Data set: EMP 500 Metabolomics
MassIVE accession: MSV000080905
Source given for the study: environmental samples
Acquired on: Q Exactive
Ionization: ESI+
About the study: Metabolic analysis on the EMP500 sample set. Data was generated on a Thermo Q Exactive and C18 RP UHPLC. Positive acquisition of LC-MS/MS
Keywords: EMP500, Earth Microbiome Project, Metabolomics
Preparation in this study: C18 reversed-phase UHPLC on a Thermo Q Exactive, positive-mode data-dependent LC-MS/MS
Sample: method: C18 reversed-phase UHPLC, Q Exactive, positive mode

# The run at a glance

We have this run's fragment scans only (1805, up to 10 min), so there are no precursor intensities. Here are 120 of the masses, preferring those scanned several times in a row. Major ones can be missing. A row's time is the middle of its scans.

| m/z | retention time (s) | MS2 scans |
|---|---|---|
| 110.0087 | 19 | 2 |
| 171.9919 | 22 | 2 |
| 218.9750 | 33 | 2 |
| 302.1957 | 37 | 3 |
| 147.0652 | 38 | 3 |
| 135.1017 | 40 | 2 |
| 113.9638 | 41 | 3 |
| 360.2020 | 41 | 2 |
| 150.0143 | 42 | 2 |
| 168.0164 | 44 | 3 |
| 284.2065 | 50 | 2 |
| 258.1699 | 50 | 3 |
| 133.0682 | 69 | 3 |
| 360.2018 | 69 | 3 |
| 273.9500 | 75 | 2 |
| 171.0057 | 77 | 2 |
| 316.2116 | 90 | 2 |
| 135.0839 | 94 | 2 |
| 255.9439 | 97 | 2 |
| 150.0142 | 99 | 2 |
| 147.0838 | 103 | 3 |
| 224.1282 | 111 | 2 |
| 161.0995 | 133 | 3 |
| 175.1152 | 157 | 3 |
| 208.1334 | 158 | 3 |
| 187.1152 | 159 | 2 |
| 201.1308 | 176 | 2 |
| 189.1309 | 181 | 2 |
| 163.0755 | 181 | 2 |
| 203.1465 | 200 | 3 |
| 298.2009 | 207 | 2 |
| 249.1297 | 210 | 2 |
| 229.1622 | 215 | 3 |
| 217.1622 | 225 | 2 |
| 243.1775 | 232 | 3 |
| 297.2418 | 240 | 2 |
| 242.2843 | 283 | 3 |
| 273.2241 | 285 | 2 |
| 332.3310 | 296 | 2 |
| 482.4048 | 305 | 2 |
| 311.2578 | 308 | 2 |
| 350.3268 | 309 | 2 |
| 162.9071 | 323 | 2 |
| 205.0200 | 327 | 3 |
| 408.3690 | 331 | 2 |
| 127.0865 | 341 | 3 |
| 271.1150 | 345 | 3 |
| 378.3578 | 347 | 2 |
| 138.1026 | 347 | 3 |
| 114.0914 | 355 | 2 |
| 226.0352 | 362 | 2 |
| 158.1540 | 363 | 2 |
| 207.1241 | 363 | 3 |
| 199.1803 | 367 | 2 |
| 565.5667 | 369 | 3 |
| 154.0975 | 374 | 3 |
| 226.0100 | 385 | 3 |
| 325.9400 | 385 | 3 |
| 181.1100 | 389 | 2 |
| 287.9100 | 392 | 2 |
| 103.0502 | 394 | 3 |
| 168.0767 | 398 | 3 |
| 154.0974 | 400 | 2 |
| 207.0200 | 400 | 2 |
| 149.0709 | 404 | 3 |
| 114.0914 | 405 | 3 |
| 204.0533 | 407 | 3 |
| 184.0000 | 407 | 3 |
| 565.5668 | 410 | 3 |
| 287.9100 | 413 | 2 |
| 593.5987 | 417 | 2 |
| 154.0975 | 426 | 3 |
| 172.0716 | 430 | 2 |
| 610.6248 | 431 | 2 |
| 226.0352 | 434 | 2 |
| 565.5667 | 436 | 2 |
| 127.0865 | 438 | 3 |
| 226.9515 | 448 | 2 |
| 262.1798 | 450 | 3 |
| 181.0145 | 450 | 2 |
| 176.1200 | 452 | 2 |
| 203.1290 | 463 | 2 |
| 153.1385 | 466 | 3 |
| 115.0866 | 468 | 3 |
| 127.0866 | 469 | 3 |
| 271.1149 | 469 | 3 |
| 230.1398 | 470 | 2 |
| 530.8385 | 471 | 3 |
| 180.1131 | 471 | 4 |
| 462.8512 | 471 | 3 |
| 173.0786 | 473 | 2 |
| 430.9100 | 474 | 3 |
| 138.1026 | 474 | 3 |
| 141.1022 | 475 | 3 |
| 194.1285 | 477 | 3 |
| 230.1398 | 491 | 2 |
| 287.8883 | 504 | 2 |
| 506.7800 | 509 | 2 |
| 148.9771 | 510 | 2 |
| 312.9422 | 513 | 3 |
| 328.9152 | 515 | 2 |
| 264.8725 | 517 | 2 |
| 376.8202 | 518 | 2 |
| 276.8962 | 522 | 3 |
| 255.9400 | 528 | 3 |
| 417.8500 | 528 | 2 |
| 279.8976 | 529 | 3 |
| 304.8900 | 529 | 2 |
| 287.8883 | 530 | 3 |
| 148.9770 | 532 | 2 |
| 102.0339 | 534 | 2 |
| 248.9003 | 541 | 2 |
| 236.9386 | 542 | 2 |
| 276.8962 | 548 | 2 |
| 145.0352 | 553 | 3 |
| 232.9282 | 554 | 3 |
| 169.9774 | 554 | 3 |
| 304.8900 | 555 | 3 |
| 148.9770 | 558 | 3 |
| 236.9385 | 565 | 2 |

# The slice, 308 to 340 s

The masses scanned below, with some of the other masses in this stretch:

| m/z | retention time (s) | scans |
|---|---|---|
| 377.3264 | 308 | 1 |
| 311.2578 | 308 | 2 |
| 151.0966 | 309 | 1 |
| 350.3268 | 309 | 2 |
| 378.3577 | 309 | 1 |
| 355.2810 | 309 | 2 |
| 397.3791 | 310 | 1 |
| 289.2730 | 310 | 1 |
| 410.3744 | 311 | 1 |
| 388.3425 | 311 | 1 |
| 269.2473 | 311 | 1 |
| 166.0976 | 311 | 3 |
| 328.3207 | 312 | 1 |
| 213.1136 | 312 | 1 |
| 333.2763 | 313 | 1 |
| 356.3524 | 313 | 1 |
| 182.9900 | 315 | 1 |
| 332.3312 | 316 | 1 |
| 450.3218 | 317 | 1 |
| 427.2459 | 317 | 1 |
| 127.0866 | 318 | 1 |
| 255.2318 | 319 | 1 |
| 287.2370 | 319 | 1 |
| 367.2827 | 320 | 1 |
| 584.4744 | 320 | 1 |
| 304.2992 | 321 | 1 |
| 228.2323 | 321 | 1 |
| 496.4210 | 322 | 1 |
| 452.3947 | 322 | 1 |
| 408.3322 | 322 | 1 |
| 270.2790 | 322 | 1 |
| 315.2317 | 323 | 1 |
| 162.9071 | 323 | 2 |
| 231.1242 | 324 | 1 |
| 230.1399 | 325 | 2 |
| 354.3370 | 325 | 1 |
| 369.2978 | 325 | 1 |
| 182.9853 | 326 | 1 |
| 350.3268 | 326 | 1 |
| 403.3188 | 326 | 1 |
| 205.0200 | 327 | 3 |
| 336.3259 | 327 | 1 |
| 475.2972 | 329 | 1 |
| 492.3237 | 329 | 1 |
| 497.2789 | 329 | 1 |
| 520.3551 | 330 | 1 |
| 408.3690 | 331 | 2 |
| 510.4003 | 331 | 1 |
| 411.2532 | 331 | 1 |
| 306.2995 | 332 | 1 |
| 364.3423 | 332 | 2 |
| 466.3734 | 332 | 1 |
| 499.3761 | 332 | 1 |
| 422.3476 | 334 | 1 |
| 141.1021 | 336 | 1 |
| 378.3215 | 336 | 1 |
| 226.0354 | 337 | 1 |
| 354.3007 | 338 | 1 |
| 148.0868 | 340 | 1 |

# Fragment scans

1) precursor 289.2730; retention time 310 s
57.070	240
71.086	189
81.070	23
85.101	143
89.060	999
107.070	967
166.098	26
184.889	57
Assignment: Ion C17H37O3+, likely [M+H]+ of C17H36O3; structure open. Likely class: Organooxygen compounds.
Chance of each structure for C17H36O3 [M+H]+: 2-(2-tridecoxyethoxy)ethanol, CCCCCCCCCCCCCOCCOCCO 0.27 | other 0.73
Fragment ions: 107.070 C4H11O3+ (loss of C13H26) | 85.101 C6H13+ | 71.086 C5H11+ | 57.070 C4H9+

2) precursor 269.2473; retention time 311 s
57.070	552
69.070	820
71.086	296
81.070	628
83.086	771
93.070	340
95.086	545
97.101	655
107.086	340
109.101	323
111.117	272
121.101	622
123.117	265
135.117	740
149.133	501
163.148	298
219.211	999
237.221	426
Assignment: The ion is C17H33O2+. Likely class: Fatty Acyls.
Chance of each structure for C17H34O3 [M+H-H2O]+: methyl 7-hydroxyhexadecanoate, CCCCCCCCCC(O)CCCCCC(=O)OC 0.07 | methyl 10-hydroxyhexadecanoate, CCCCCCC(O)CCCCCCCCC(=O)OC 0.07 | methyl 8-hydroxyhexadecanoate, CCCCCCCCC(O)CCCCCCC(=O)OC 0.06 | methyl 6-hydroxyhexadecanoate, CCCCCCCCCCC(O)CCCCC(=O)OC 0.05 | methyl 9-hydroxyhexadecanoate, CCCCCCCC(O)CCCCCCCC(=O)OC 0.03 | other 0.72
Fragment ions: 237.221 C16H29O+ (loss of CH4O) | 219.211 C16H27+ | 135.117 C10H15+ | 123.117 C9H15+ (loss of C8H18O2) | 121.101 C9H13+ | 111.117 C8H15+ (loss of C9H18O2) | 109.101 C8H13+ (loss of C9H20O2) | 107.086 C8H11+ | 97.101 C7H13+ (loss of C10H20O2) | 95.086 C7H11+ (loss of C10H22O2) | 93.070 C7H9+ | 83.086 C6H11+ (loss of C11H22O2) | 81.070 C6H9+ (loss of C11H24O2) | 71.086 C5H11+ (loss of C12H22O2) | 69.070 C5H9+ | 57.070 C4H9+

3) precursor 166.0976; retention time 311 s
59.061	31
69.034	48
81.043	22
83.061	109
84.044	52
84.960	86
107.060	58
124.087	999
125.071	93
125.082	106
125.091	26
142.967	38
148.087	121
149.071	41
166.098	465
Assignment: Ion C8H12N3O+, likely [M+H]+ of C8H11N3O; structure open.
Chance of each structure for C8H11N3O [M+H]+: N-(2,5-dimethylpyrimidin-4-yl)acetamide, CC(=O)Nc1nc(C)ncc1C (in silico) 0.09 | CC(=O)Nc1cnc(C)nc1C (in silico) 0.04 | CC(=O)Nc1nc(C)cnc1C (in silico) 0.04 | other 0.83
Fragment ions: 166.098 C8H12N3O+ precursor | 149.071 C8H9N2O+ (loss of NH3) | 148.087 C8H10N3+ (loss of H2O) | 125.071 C6H9N2O+ (loss of C2H3N) | 124.087 C6H10N3+ (loss of C2H2O) | 107.060 C6H7N2+ (loss of C2H5NO) | 84.044 C4H6NO+ (loss of C4H6N2) | 83.061 C4H7N2+ (loss of C4H5NO) | 69.034 C4H5O+ (loss of C4H7N3)

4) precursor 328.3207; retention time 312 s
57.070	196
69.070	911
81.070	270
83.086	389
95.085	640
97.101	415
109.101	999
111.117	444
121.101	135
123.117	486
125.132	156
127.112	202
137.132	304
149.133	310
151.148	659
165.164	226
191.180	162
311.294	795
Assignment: Ion C20H42NO2+, likely [M+NH4]+ of C20H38O2; structure open.
Fragment ions: 311.294 C20H39O2+ (loss of NH3) | 165.164 C12H21+ | 151.148 C11H19+ | 149.133 C11H17+ | 137.132 C10H17+ | 127.112 C8H15O+ | 125.132 C9H17+ | 123.117 C9H15+ | 121.101 C9H13+ | 111.117 C8H15+ | 109.101 C8H13+ | 97.101 C7H13+ | 95.085 C7H11+ | 83.086 C6H11+ | 81.070 C6H9+ | 69.070 C5H9+ | 57.070 C4H9+

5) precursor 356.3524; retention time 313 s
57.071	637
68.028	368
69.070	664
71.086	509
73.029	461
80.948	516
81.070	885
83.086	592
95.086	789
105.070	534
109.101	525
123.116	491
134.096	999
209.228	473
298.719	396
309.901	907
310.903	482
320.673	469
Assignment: The ion is C22H46NO2+.
Fragment ions: 123.116 C9H15+ | 109.101 C8H13+ | 105.070 C8H9+ | 95.086 C7H11+ | 83.086 C6H11+ | 81.070 C6H9+ | 73.029 C3H5O2+ | 71.086 C5H11+ | 69.070 C5H9+ | 57.071 C4H9+

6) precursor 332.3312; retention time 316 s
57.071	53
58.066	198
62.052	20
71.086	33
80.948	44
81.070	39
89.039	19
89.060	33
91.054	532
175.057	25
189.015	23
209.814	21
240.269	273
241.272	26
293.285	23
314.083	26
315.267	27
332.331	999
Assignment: Benzyl-dimethyl-tetradecylammonium, CCCCCCCCCCCCCC[N+](C)(C)Cc1ccccc1 or a close isomer (C23H42N, [M]+).
Fragment ions: 332.331 C23H42N+ precursor | 240.269 C16H34N+ (loss of C7H8) | 91.054 C7H7+ | 81.070 C6H9+ | 71.086 C5H11+ | 58.066 C3H8N+ | 57.071 C4H9+

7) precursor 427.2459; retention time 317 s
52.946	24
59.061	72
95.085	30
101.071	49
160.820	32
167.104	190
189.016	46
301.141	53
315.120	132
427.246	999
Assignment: Ion C24H36NaO5+, likely [M+Na]+ of C24H36O5; structure open. Likely class: Benzene and substituted derivatives.
Chance of each structure for C24H36O5 [M+Na]+: CCCCC(CC)COC(=O)c1ccccc1C(=O)OCC(CC)CCC(C)=O (in silico) 0.08 | 2-O-octanoyl 1-O-octyl benzene-1,2-dicarboxylate, CCCCCCCCOC(=O)c1ccccc1C(=O)OC(=O)CCCCCCC 0.05 | other 0.87
Fragment ions: 427.246 C24H36NaO5+ precursor | 315.120 C16H20NaO5+ (loss of C8H16) | 301.141 C16H22NaO4+ (loss of C8H14O) | 189.016 C8H6NaO4+ | 167.104 C8H16NaO2+ | 95.085 C7H11+

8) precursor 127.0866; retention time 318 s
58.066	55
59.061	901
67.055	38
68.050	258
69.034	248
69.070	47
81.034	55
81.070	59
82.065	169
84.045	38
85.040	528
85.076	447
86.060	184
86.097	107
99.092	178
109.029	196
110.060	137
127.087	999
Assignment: Ion C6H11N2O+, likely [M+H]+ of C6H10N2O; structure open.
Chance of each structure for C6H10N2O [M+H]+: 2,4-dimethyl-4,5-dihydro-1H-pyrimidin-6-one, CC1=NC(C)CC(=O)N1 0.27 | 2-methyl-1,4,5,6-tetrahydro-1,3-diazepin-7-one, CC1=NCCCC(=O)N1 0.06 | other 0.67
Fragment ions: 127.087 C6H11N2O+ precursor | 110.060 C6H8NO+ (loss of NH3) | 99.092 C5H11N2+ (loss of CO) | 86.060 C4H8NO+ (loss of C2H3N) | 85.076 C4H9N2+ (loss of C2H2O) | 85.040 C3H5N2O+ (loss of C3H6) | 84.045 C4H6NO+ (loss of C2H5N) | 82.065 C5H8N+ (loss of CH3NO) | 81.034 C5H5O+ (loss of CH6N2) | 69.070 C5H9+ (loss of CH2N2O) | 69.034 C4H5O+ (loss of C2H6N2) | 68.050 C4H6N+ (loss of C2H5NO) | 67.055 C5H7+ (loss of CH4N2O) | 59.061 C2H7N2+ (loss of C4H4O) | 58.066 C3H8N+ (loss of C3H3NO)

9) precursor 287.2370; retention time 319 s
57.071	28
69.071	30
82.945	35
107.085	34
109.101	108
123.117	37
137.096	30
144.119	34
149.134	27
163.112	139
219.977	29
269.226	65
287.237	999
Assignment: The ion is C20H31O+. Likely class: Prenol lipids.
Chance of each structure for C20H30O [M+H]+: CC12C=CC3(CCC4C(C)(C)CCCC4(C)C3CC1)C2=O 0.19 | CC1=CC23CCC4C(C)(C)CCCC4(C)C2CC1CC3=O 0.11 | CC12CC3C4(CCC5C(C)(C)CCCC5(C)C34C1)CC2=O 0.10 | C=C1CC23CCC4C(C)(C)CCCC4(C)C2CCC(=O)C13 0.05 | C=C1C(=O)C23CCC4C(C)(C)CCCC4(C)C2CCC1C3 0.04 | other 0.51
Fragment ions: 287.237 C20H31O+ precursor | 269.226 C20H29+ (loss of H2O) | 163.112 C11H15O+ (loss of C9H16) | 137.096 C9H13O+ (loss of C11H18) | 123.117 C9H15+ (loss of C11H16O) | 109.101 C8H13+ (loss of C12H18O) | 107.085 C8H11+ (loss of C12H20O) | 69.071 C5H9+ | 57.071 C4H9+

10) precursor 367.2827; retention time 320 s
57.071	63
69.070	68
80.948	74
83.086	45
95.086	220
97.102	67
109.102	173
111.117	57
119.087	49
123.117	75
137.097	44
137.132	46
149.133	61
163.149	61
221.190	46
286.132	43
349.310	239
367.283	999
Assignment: Low-mass fragments fit 163.149 C12H19+, 149.133 C11H17+, 137.132 C10H17+, 137.097 C9H13O+, 123.117 C9H15+, 111.117 C8H15+, 109.102 C8H13+, 97.102 C7H13+, 95.086 C7H11+, 83.086 C6H11+, 69.070 C5H9+, 57.071 C4H9+.

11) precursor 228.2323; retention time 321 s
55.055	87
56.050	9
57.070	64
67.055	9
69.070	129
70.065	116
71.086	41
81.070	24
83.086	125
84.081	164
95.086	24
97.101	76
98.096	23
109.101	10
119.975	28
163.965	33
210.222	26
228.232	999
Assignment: The ion is C14H30NO+.
Fragment ions: 228.232 C14H30NO+ precursor | 210.222 C14H28N+ (loss of H2O) | 109.101 C8H13+ | 98.096 C6H12N+ (loss of C8H18O) | 97.101 C7H13+ (loss of C7H17NO) | 95.086 C7H11+ | 84.081 C5H10N+ (loss of C9H20O) | 83.086 C6H11+ (loss of C8H19NO) | 81.070 C6H9+ | 71.086 C5H11+ (loss of C9H19NO) | 70.065 C4H8N+ (loss of C10H22O) | 69.070 C5H9+ (loss of C9H21NO) | 67.055 C5H7+ | 57.070 C4H9+ (loss of C10H21NO) | 56.050 C3H6N+ (loss of C11H24O) | 55.055 C4H7+ (loss of C10H23NO)

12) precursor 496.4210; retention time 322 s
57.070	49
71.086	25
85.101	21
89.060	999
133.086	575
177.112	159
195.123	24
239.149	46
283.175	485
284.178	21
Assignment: Ion C26H58NO7+, likely [M+NH4]+ of C26H54O7; structure open.
Fragment ions: 283.175 C12H27O7+ | 239.149 C10H23O6+ | 57.070 C4H9+

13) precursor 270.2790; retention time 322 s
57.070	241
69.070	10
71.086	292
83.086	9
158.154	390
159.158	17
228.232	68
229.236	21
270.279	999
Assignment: Ion C17H36NO+, likely [M+H]+ of C17H35NO; structure open.
Chance of each structure for C17H35NO [M+H]+: N,N-bis(2-ethylhexyl)formamide, CCCCC(CC)CN(C=O)CC(CC)CCCC 0.28 | N,N-dioctylformamide, CCCCCCCCN(C=O)CCCCCCCC 0.06 | N-octylnonanamide, CCCCCCCCNC(=O)CCCCCCCC 0.04 | other 0.62
Fragment ions: 270.279 C17H36NO+ precursor | 228.232 C14H30NO+ (loss of C3H6) | 158.154 C9H20NO+ (loss of C8H16) | 71.086 C5H11+ (loss of C12H25NO) | 57.070 C4H9+

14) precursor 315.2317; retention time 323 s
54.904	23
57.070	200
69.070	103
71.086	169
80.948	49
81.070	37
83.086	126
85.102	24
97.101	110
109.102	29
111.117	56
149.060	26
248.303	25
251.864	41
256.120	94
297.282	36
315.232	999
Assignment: The ion is C21H31O2+.
Chance of each structure for C21H30O2 [M+H]+: delta9-Tetrahydrocannabinol, CCCCCc1cc(O)c2c(c1)OC(C)(C)C1CCC(C)=CC21 0.13 | other 0.87
Fragment ions: 315.232 C21H31O2+ precursor | 149.060 C9H9O2+ (loss of C12H22) | 111.117 C8H15+ | 109.102 C8H13+ | 97.101 C7H13+ | 85.102 C6H13+ | 83.086 C6H11+ | 81.070 C6H9+ | 71.086 C5H11+ | 69.070 C5H9+ | 57.070 C4H9+

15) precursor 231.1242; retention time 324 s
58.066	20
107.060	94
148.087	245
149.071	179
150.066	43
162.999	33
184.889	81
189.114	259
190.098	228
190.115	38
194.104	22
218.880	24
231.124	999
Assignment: The ion is C12H15N4O+.
Fragment ions: 231.124 C12H15N4O+ precursor | 190.098 C10H12N3O+ (loss of C2H3N) | 189.114 C10H13N4+ (loss of C2H2O) | 150.066 C7H8N3O+ (loss of C5H7N) | 149.071 C8H9N2O+ (loss of C4H6N2) | 148.087 C8H10N3+ (loss of C4H5NO) | 107.060 C6H7N2+ (loss of C6H8N2O) | 58.066 C3H8N+ (loss of C9H7N3O)

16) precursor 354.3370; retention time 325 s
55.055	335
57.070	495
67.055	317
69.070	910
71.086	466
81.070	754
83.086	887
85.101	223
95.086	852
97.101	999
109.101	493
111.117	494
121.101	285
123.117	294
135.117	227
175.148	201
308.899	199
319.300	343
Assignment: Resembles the [M+H]+ spectrum of FA 22:1 amide (m/z 338.3417); the precursor differs by +O. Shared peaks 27, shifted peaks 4. Likely C22H43NO2, observed as [M+H]+. Likely change: an extra oxygen (hydroxylated or oxidized form). The link is tentative.
Fragment ions: 319.300 C22H39O+ (loss of H2O + NH3) | 135.117 C10H15+ | 123.117 C9H15+ | 121.101 C9H13+ | 111.117 C8H15+ | 109.101 C8H13+ | 97.101 C7H13+ | 95.086 C7H11+ | 85.101 C6H13+ | 83.086 C6H11+ | 81.070 C6H9+ | 71.086 C5H11+ | 69.070 C5H9+ | 67.055 C5H7+ | 57.070 C4H9+ | 55.055 C4H7+

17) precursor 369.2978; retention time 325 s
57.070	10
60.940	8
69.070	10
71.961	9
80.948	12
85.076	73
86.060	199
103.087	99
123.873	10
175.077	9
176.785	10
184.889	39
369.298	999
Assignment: Low-mass fragments fit 103.087 C4H11N2O+, 86.060 C4H8NO+, 85.076 C4H9N2+, 57.070 C4H9+.

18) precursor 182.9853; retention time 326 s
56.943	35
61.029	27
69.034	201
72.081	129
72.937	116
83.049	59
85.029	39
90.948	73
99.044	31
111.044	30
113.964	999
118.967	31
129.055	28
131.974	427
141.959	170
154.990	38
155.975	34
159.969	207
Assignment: Likely inorganic or metal-containing ion.

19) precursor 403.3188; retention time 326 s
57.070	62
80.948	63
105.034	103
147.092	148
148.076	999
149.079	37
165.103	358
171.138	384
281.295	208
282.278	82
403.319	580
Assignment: Low-mass fragments fit 165.103 C9H13N2O+, 147.092 C9H11N2+, 57.070 C4H9+. Candidate ion formulas, none certain: C21H43N2O5+, score 0.11.

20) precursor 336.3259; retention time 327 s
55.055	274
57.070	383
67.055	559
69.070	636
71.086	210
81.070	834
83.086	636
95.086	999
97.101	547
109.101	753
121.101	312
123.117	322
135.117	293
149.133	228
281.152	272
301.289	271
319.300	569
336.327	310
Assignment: Appears at about the same time as scan 16, and the two masses fit one molecule, C22H43NO2, as [M+H]+ there and [M+H-H2O]+ here. So this ion is probably C22H42NO+.
Fragment ions: 336.327 C22H42NO+ precursor | 319.300 C22H39O+ (loss of NH3) | 301.289 C22H37+ (loss of H2O + NH3) | 149.133 C11H17+ (loss of C11H25NO) | 135.117 C10H15+ | 123.117 C9H15+ | 121.101 C9H13+ | 109.101 C8H13+ | 97.101 C7H13+ | 95.086 C7H11+ | 83.086 C6H11+ | 81.070 C6H9+ | 71.086 C5H11+ | 69.070 C5H9+ | 67.055 C5H7+ | 57.070 C4H9+ | 55.055 C4H7+

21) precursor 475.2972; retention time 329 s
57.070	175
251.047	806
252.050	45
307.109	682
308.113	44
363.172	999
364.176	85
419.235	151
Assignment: Ion C28H44O4P+, likely [M+H]+ of C28H43O4P; structure open. Likely class: Organic phosphoric acids and derivatives.
Fragment ions: 419.235 C24H36O4P+ (loss of C4H8) | 363.172 C20H28O4P+ (loss of C8H16) | 307.109 C16H20O4P+ (loss of C12H24) | 251.047 C12H12O4P+ | 57.070 C4H9+

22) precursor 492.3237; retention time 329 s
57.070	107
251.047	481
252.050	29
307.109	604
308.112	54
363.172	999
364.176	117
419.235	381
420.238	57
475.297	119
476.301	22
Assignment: Appears at about the same time as scan 21, and together they fit one molecule, C28H43O4P, as [M+H]+ there and [M+NH4]+ here. [M+NH4]+ of C28H43O4P; best candidate, uncertain: bis(2,4-ditert-butylphenyl) hydrogen phosphate, CC(C)(C)c1ccc(OP(=O)(O)Oc2ccc(C(C)(C)C)cc2C(C)(C)C)c(C(C)(C)C)c1.
Chance of each structure for C28H43O4P [M+NH4]+: bis(2,4-ditert-butylphenyl) hydrogen phosphate, CC(C)(C)c1ccc(OP(=O)(O)Oc2ccc(C(C)(C)C)cc2C(C)(C)C)c(C(C)(C)C)c1 0.64 | bis(2,6-ditert-butylphenyl) hydrogen phosphate, CC(C)(C)c1cccc(C(C)(C)C)c1OP(=O)(O)Oc1c(C(C)(C)C)cccc1C(C)(C)C 0.04 | bis(3,5-ditert-butylphenyl) hydrogen phosphate, CC(C)(C)c1cc(OP(=O)(O)Oc2cc(C(C)(C)C)cc(C(C)(C)C)c2)cc(C(C)(C)C)c1 0.03 | other 0.29
Fragment ions: 475.297 C28H44O4P+ (loss of NH3) | 419.235 C24H36O4P+ (loss of C4H11N) | 363.172 C20H28O4P+ (loss of C8H19N) | 307.109 C16H20O4P+ (loss of C12H27N) | 251.047 C12H12O4P+ | 57.070 C4H9+

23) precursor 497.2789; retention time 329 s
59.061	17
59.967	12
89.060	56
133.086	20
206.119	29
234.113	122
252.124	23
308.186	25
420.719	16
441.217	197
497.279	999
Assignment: Appears at about the same time as scan 22, and the two masses fit one molecule, C28H43O4P, as [M+NH4]+ there and [M+Na]+ here. From this scan alone: Tentative composition C24H41N4O5S+. A better scan would help confirm this.
Chance of each structure for C24H40N4O5S [M+H]+: Cc1c(C)c(S(=O)(=O)NC(N)=NCCCC(N)C(=O)OC(C)(C)C)c(C)c2c1OC(C)(C)CC2 0.36 | other 0.64
Fragment ions: 497.279 C24H41N4O5S+ precursor | 441.217 C20H33N4O5S+ (loss of C4H8) | 308.186 C17H26NO4+ (loss of C7H15N3OS) | 252.124 C13H18NO4+ | 234.113 C13H16NO3+ | 59.061 C2H7N2+

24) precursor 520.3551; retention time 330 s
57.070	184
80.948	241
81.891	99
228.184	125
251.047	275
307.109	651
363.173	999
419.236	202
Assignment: Likely bis(2,4-ditert-butylphenyl) ethyl phosphate, CCOP(=O)(Oc1ccc(C(C)(C)C)cc1C(C)(C)C)Oc1ccc(C(C)(C)C)cc1C(C)(C)C (C30H47O4P, [M+NH4]+).
Chance of each structure for C30H47O4P [M+NH4]+: bis(2,4-ditert-butylphenyl) ethyl phosphate, CCOP(=O)(Oc1ccc(C(C)(C)C)cc1C(C)(C)C)Oc1ccc(C(C)(C)C)cc1C(C)(C)C 0.72 | other 0.28
Fragment ions: 419.236 C24H36O4P+ (loss of C6H15N) | 363.173 C20H28O4P+ (loss of C10H23N) | 307.109 C16H20O4P+ | 251.047 C12H12O4P+ | 57.070 C4H9+ from *C(C)(C)C

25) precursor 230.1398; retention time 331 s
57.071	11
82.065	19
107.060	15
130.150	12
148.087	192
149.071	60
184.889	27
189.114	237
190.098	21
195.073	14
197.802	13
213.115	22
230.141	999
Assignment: The ion is C12H16N5+.
Fragment ions: 230.141 C12H16N5+ precursor | 213.115 C12H13N4+ (loss of NH3) | 189.114 C10H13N4+ (loss of C2H3N) | 148.087 C8H10N3+ (loss of C4H6N2) | 107.060 C6H7N2+ (loss of C6H9N3) | 82.065 C5H8N+ (loss of C7H8N4) | 57.071 C4H9+ (loss of C8H7N5)

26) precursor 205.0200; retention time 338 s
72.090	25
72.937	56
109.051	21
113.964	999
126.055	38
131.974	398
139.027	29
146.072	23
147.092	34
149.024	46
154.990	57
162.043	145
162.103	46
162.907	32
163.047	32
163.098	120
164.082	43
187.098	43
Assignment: Likely inorganic or metal-containing ion.

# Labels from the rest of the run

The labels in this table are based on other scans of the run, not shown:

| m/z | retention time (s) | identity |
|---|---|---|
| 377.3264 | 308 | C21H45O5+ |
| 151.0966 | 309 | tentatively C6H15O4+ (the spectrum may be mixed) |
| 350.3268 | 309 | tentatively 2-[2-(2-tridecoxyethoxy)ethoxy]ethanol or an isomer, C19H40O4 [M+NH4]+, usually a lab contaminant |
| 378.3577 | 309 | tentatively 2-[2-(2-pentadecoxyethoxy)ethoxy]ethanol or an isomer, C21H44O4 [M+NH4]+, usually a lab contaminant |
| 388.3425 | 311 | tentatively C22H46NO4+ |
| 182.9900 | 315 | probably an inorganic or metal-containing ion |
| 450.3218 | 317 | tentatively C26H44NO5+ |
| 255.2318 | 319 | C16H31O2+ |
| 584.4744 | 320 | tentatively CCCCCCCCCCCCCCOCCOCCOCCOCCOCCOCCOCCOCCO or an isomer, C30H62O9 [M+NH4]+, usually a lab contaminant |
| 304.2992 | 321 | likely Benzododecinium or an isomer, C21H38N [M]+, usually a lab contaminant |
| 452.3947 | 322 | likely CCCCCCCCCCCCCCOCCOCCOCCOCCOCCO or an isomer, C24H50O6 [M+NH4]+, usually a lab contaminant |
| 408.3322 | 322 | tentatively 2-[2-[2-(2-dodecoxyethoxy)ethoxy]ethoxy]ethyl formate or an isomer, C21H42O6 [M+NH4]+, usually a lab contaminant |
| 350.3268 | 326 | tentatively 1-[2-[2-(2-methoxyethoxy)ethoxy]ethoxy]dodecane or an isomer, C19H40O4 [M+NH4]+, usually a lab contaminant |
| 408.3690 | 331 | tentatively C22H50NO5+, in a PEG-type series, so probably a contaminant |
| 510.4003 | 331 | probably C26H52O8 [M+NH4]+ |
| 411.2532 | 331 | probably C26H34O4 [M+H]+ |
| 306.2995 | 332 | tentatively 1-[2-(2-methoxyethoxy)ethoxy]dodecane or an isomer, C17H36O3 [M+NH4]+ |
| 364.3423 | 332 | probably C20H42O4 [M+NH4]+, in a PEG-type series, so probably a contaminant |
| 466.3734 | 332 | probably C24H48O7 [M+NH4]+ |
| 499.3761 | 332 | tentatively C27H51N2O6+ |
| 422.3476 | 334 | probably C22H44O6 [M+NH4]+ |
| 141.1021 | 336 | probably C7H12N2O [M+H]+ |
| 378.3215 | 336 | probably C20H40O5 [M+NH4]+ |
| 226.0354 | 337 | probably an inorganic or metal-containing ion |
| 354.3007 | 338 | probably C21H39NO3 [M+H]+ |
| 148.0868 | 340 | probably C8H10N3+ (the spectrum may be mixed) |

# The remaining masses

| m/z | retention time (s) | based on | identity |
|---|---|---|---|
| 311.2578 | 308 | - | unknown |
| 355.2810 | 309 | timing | probably [M+Na]+ of the molecule that gives 350.3268 (tentatively 2-[2-(2-tridecoxyethoxy)ethoxy]ethanol or an isomer), usually a lab contaminant |
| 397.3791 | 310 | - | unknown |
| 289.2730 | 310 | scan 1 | probably C17H36O3 [M+H]+ |
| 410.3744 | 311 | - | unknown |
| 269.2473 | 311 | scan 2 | C17H33O2+ |
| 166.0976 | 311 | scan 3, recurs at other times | probably C8H11N3O [M+H]+ (perhaps background, or a peak's tail) |
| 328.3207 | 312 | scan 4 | probably C20H38O2 [M+NH4]+ |
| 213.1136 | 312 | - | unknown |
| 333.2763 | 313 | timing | probably [M+Na]+ of the molecule that gives 328.3207 (C20H38O2) |
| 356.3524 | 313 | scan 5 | C22H46NO2+ |
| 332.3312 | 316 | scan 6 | Benzyl-dimethyl-tetradecylammonium or an isomer, C23H42N [M]+, usually a lab contaminant |
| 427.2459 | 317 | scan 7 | probably C24H36O5 [M+Na]+ |
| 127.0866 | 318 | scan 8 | probably C6H10N2O [M+H]+ |
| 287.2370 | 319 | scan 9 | C20H31O+ |
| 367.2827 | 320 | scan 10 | unknown |
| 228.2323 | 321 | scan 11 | C14H30NO+ |
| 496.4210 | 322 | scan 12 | probably C26H54O7 [M+NH4]+, in a PEG-type series, so probably a contaminant |
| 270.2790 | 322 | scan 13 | probably C17H35NO [M+H]+ |
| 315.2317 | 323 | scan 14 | C21H31O2+ |
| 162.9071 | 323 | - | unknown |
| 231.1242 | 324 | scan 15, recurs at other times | C12H15N4O+ (perhaps background, or a peak's tail) |
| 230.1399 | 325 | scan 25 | C12H16N5+ |
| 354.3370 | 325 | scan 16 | probably C22H43NO2 [M+H]+ |
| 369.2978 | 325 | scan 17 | unknown |
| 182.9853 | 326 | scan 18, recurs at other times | probably an inorganic or metal-containing ion (perhaps background, or a peak's tail) |
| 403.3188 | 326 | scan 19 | unknown |
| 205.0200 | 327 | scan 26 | probably an inorganic or metal-containing ion |
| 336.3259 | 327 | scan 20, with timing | probably [M+H-H2O]+ of the molecule that gives 354.3370 (C22H43NO2) |
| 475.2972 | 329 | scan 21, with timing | probably [M+H]+ of the molecule that gives 492.3237 (C28H43O4P), usually a lab contaminant |
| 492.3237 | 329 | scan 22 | tentatively bis(2,4-ditert-butylphenyl) hydrogen phosphate, C28H43O4P [M+NH4]+, usually a lab contaminant |
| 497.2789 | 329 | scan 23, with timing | tentatively C24H41N4O5S+, though it may just be [M+Na]+ of the molecule that gives 492.3237 (C28H43O4P), usually a lab contaminant |
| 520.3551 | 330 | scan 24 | likely bis(2,4-ditert-butylphenyl) ethyl phosphate, C30H47O4P [M+NH4]+, usually a lab contaminant |

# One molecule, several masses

- At 309 s, 2 masses probably come from one molecule, tentatively 2-[2-(2-tridecoxyethoxy)ethoxy]ethanol or an isomer (C19H40O4), usually a lab contaminant: 350.3268 [M+NH4]+ and 355.2810 [M+Na]+.
- At 312 s, 2 masses probably come from one molecule, C20H38O2: 328.3207 [M+NH4]+ and 333.2763 [M+Na]+.
- At 325 s, 2 masses probably come from one molecule, C22H43NO2: 354.3370 [M+H]+ and 336.3259 [M+H-H2O]+.
- At 329 s, 2 masses probably come from one molecule, tentatively bis(2,4-ditert-butylphenyl) hydrogen phosphate (C28H43O4P), usually a lab contaminant: 492.3237 [M+NH4]+ and 475.2972 [M+H]+.